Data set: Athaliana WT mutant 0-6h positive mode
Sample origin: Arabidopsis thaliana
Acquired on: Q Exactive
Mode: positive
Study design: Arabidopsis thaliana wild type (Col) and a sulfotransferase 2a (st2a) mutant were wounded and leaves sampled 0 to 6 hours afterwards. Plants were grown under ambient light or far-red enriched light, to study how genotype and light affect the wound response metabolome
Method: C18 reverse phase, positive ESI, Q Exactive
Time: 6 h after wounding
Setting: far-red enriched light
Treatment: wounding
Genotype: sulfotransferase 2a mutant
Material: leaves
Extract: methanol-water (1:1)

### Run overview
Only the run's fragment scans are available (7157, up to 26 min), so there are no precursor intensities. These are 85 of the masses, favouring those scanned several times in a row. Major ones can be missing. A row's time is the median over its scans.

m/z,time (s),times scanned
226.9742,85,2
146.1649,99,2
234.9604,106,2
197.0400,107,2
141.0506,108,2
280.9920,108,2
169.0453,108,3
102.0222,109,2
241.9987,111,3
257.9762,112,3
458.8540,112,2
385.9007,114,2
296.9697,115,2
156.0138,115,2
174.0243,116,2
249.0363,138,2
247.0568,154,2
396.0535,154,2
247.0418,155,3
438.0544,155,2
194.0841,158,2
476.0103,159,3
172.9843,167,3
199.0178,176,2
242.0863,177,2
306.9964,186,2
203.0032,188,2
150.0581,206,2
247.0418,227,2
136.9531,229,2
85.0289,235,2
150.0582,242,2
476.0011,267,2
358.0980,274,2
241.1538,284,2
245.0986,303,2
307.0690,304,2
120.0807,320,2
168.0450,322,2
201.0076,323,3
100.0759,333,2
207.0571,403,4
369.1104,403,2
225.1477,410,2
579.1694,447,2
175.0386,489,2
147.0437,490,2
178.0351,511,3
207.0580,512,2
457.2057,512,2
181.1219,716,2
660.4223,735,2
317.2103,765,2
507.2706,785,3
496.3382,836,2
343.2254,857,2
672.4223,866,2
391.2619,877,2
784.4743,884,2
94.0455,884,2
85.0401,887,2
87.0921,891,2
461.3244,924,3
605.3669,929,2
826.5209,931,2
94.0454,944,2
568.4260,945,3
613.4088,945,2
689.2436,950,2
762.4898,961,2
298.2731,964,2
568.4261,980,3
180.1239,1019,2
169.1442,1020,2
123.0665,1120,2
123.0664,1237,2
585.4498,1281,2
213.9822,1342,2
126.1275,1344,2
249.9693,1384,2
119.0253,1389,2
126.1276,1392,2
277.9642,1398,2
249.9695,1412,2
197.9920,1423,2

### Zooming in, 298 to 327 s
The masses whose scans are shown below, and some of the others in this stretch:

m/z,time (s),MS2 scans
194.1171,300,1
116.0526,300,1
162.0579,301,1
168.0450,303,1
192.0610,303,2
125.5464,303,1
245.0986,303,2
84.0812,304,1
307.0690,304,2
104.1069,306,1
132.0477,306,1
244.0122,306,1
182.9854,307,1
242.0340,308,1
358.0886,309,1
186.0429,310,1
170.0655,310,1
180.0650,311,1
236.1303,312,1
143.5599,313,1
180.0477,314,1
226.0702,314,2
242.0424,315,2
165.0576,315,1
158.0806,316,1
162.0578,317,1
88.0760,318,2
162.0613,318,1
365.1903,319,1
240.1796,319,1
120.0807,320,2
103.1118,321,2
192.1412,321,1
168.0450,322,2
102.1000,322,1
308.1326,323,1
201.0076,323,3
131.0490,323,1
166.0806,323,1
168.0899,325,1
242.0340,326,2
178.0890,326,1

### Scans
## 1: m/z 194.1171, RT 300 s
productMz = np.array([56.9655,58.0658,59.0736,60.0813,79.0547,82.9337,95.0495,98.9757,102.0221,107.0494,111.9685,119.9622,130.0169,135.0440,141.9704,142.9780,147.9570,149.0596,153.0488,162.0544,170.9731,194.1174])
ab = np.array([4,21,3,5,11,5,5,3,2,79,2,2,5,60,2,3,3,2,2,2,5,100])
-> The ion is C11H16NO2+.
Chance of each structure for C11H16NO2 [M]+:
(4-carboxyphenyl)methyl-trimethylazanium, C[N+](C)(C)Cc1ccc(C(=O)O)cc1, p=0.19
C[N+](C)(C)CC(=O)c1ccc(O)cc1 (in silico), p=0.05
other, p=0.76
Peak assignments:
58.0658 C3H8N+
60.0813 C3H10N+
79.0547 C6H7+
95.0495 C6H7O+ (loss of C5H9NO)
107.0494 C7H7O+ (loss of C4H9NO)
135.0440 C8H7O2+ (loss of C3H9N)
194.1174 C11H16NO2+ (precursor)

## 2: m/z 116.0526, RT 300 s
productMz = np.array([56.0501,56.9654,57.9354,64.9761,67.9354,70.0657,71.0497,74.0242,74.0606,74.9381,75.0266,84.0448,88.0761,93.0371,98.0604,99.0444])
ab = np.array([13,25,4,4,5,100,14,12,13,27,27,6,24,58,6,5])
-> Ion formula probably C5H10NS+. This spectrum alone may not be enough to confirm it.

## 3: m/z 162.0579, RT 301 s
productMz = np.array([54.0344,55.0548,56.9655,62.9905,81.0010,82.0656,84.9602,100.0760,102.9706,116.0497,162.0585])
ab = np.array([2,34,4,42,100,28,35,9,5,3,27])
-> C6H12NO2S+; most likely C6H11NO2S as [M+H]+. No structure assigned. Likely class: Sulfonyls.
Chance of each structure for C6H11NO2S [M+H]+:
5-methylsulfonylpentanenitrile, CS(=O)(=O)CCCCC#N, p=0.13
other, p=0.87
Peak assignments:
55.0548 C4H7+
62.9905 CH3OS+ (loss of C5H9NO)
81.0010 CH5O2S+ (loss of C5H7N)
82.0656 C5H8N+ (loss of CH4O2S)
100.0760 C5H10NO+ (loss of CH2OS)
162.0585 C6H12NO2S+ (precursor)

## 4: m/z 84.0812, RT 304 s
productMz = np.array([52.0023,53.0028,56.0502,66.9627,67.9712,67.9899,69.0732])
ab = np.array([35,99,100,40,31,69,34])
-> Ion formula probably C5H10N+.

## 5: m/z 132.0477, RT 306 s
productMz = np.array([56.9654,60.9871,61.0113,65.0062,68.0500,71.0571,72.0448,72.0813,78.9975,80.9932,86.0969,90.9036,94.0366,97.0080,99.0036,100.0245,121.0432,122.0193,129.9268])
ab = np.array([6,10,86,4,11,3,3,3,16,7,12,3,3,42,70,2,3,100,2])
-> Ion formula probably C5H10NOS+. Much of the strong signal is not assigned to this ion.

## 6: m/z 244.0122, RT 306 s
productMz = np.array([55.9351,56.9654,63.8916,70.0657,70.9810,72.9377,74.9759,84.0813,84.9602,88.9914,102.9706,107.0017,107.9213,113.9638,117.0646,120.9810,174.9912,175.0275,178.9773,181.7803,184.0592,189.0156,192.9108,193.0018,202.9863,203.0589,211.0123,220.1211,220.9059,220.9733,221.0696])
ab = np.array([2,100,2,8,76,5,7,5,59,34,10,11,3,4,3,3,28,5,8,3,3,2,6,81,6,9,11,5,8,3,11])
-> Probably not a sample metabolite as such: calcium adduct ion, CaC7H10NO6+.

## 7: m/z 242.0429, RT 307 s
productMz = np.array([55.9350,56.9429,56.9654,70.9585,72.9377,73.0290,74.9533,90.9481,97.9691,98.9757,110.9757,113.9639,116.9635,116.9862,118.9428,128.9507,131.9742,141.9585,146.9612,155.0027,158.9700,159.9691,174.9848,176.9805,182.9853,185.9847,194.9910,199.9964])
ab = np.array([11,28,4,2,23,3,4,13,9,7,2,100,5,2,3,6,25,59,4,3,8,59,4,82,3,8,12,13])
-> Likely inorganic or metal-containing ion.

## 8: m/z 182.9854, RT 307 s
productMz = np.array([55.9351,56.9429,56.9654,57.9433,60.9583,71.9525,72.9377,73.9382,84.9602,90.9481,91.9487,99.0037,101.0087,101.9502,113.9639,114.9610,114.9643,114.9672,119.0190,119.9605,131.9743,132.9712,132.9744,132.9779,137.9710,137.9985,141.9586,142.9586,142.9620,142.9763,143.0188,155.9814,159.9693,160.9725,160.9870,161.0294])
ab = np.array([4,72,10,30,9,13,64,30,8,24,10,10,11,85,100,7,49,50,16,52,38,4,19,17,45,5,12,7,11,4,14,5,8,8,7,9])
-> Likely inorganic or metal-containing ion.

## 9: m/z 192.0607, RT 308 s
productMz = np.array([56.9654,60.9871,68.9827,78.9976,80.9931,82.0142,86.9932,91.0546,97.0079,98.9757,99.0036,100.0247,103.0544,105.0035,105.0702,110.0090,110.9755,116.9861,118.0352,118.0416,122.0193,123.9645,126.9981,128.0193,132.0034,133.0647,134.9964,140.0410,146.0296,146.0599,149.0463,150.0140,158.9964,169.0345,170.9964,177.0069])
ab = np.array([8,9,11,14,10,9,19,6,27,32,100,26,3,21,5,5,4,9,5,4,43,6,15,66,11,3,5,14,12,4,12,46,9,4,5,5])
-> Mass differences fit C3H6 to 150.0140. Low-mass fragments fit 105.0702 C8H9+, 91.0546 C7H7+. Formula: undetermined. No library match.

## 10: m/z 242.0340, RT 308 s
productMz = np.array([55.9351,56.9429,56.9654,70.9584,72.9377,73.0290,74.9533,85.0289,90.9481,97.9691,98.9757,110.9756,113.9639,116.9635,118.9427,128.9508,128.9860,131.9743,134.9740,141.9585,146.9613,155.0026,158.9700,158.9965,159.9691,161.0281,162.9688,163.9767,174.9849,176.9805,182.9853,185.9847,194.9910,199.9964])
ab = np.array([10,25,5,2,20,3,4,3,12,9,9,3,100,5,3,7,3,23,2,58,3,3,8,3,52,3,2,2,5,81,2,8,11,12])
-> Likely inorganic or metal-containing ion.

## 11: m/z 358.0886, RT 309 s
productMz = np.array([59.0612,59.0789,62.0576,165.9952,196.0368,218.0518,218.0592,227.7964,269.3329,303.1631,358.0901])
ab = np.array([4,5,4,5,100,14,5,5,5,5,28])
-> Ion formula probably C13H21KNO8+. Another ion of the same compound would help confirm this.
Peak assignments:
196.0368 C7H11KNO3+
218.0592 C10H13KNO2+
358.0901 C13H21KNO8+ (precursor)

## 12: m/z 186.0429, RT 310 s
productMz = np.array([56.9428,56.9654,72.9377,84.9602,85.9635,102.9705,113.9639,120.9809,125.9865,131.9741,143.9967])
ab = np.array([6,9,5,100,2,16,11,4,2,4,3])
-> Likely inorganic or metal-containing ion.

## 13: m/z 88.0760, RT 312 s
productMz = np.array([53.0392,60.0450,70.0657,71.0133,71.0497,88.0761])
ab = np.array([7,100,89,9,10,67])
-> C4H10NO+; most likely C4H9NO as [M+H]+. No structure assigned.
Chance of each structure for C4H9NO [M+H]+:
N-ethylacetamide, CCNC(C)=O, p=0.41
3-methylazetidin-2-ol, CC1CNC1O, p=0.06
1-methylazetidin-2-ol, CN1CCC1O, p=0.06
2-methylazetidin-2-ol, CC1(O)CCN1, p=0.04
other, p=0.43
Peak assignments:
53.0392 C4H5+ (loss of H2O + NH3)
60.0450 C2H6NO+ (loss of C2H4)
70.0657 C4H8N+ (loss of H2O)
71.0497 C4H7O+ (loss of NH3)
88.0761 C4H10NO+ (precursor)

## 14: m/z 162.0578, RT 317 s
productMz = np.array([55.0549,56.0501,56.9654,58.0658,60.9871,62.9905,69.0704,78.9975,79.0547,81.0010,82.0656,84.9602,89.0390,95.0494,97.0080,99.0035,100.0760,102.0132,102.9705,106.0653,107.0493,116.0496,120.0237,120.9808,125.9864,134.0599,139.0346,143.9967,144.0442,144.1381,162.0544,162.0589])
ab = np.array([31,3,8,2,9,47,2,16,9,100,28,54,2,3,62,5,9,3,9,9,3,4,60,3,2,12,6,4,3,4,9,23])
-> C6H12NO2S+; most likely C6H11NO2S as [M+H]+. No structure assigned. Likely class: Sulfonyls.
Peak assignments:
55.0549 C4H7+
62.9905 CH3OS+ (loss of C5H9NO)
79.0547 C6H7+
81.0010 CH5O2S+ (loss of C5H7N)
82.0656 C5H8N+ (loss of CH4O2S)
100.0760 C5H10NO+ (loss of CH2OS)
162.0589 C6H12NO2S+ (precursor)

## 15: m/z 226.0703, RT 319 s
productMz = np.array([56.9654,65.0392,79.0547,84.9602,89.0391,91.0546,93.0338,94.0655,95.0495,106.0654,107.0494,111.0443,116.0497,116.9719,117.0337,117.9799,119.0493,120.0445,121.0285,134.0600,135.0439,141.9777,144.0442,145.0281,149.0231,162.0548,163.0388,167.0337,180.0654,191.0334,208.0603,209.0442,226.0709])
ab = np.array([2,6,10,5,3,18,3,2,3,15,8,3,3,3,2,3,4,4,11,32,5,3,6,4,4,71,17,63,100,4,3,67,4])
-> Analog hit: dopa | NC(Cc1ccc(O)c(O)c1)C(=O)O | [M+H]+ | delta +27.9949 | +CO. Likely C10H11NO5, observed as [M+H]+. Treat the relationship as a lead only.
Peak assignments:
65.0392 C5H5+
79.0547 C6H7+
89.0391 C7H5+
91.0546 C7H7+
93.0338 C6H5O+
95.0495 C6H7O+
106.0654 C7H8N+
107.0494 C7H7O+
111.0443 C6H7O2+
117.0337 C8H5O+
119.0493 C8H7O+
121.0285 C7H5O2+
134.0600 C8H8NO+ (loss of C2H4O4)
135.0439 C8H7O2+ (loss of C2H5NO3)
145.0281 C9H5O2+
162.0548 C9H8NO2+ (loss of CH2O2 + H2O)
163.0388 C9H7O3+ (loss of CH5NO2)
167.0337 C8H7O4+ (loss of C2H5NO)
180.0654 C9H10NO3+ (loss of CH2O2)
191.0334 C10H7O4+ (loss of H2O + NH3)
209.0442 C10H9O5+ (loss of NH3)
226.0709 C10H12NO5+ (precursor)

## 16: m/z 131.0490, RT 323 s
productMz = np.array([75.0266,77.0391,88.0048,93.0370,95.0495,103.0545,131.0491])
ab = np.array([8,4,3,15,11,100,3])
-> The ion is C9H7O+.
Chance of each structure for C9H8O2 [M+H-H2O]+:
Cinnamic acid, O=C(O)C=Cc1ccccc1, p=0.32
other, p=0.68
Peak assignments:
77.0391 C6H5+ (loss of C3H2O)
103.0545 C8H7+ (loss of CO)
131.0491 C9H7O+ (precursor)

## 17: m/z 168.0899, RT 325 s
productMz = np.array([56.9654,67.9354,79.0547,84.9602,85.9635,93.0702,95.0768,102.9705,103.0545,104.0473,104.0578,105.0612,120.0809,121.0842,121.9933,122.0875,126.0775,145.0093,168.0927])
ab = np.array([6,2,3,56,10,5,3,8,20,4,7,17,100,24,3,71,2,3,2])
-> Low-mass fragments fit 120.0809 C8H10N+, 103.0545 C8H7+, 93.0702 C7H9+. Often a marker: 120.0809 (phenylalanine immonium); isomers are possible. Formula: undetermined. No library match.

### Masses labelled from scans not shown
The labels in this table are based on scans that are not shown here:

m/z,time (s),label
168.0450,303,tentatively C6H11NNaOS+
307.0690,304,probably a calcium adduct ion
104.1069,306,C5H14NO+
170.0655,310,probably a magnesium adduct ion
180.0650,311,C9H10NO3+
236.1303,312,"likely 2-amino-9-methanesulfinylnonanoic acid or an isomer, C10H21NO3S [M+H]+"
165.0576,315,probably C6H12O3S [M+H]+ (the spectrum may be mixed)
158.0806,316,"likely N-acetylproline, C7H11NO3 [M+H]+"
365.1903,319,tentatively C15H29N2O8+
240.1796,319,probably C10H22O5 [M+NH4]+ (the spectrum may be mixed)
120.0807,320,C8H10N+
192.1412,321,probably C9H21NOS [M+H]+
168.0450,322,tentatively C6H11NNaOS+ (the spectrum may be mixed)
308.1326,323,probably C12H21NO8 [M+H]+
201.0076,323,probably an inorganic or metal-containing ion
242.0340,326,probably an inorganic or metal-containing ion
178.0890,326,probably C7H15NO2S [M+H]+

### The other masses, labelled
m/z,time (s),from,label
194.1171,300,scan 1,C11H16NO2+
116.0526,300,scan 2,tentatively C5H10NS+
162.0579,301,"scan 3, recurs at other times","probably C6H11NO2S [M+H]+ (perhaps background, or a peak's tail)"
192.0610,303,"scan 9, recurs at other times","not assigned (perhaps background, or a peak's tail)"
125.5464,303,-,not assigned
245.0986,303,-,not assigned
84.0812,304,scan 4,tentatively C5H10N+
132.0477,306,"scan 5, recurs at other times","tentatively C5H10NOS+ (the spectrum may be mixed) (perhaps background, or a peak's tail)"
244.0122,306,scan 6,probably a calcium adduct ion
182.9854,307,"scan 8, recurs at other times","probably an inorganic or metal-containing ion (perhaps background, or a peak's tail)"
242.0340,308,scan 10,probably an inorganic or metal-containing ion
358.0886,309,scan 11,tentatively C13H21KNO8+
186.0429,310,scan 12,probably an inorganic or metal-containing ion
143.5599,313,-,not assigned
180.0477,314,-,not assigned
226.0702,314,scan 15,probably C10H11NO5 [M+H]+
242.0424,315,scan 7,probably an inorganic or metal-containing ion
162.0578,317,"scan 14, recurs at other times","probably C6H11NO2S [M+H]+ (perhaps background, or a peak's tail)"
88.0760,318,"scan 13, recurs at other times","probably C4H9NO [M+H]+ (perhaps background, or a peak's tail)"
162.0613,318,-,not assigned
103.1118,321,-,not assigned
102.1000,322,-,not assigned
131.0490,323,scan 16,C9H7O+
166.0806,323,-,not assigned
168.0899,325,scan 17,not assigned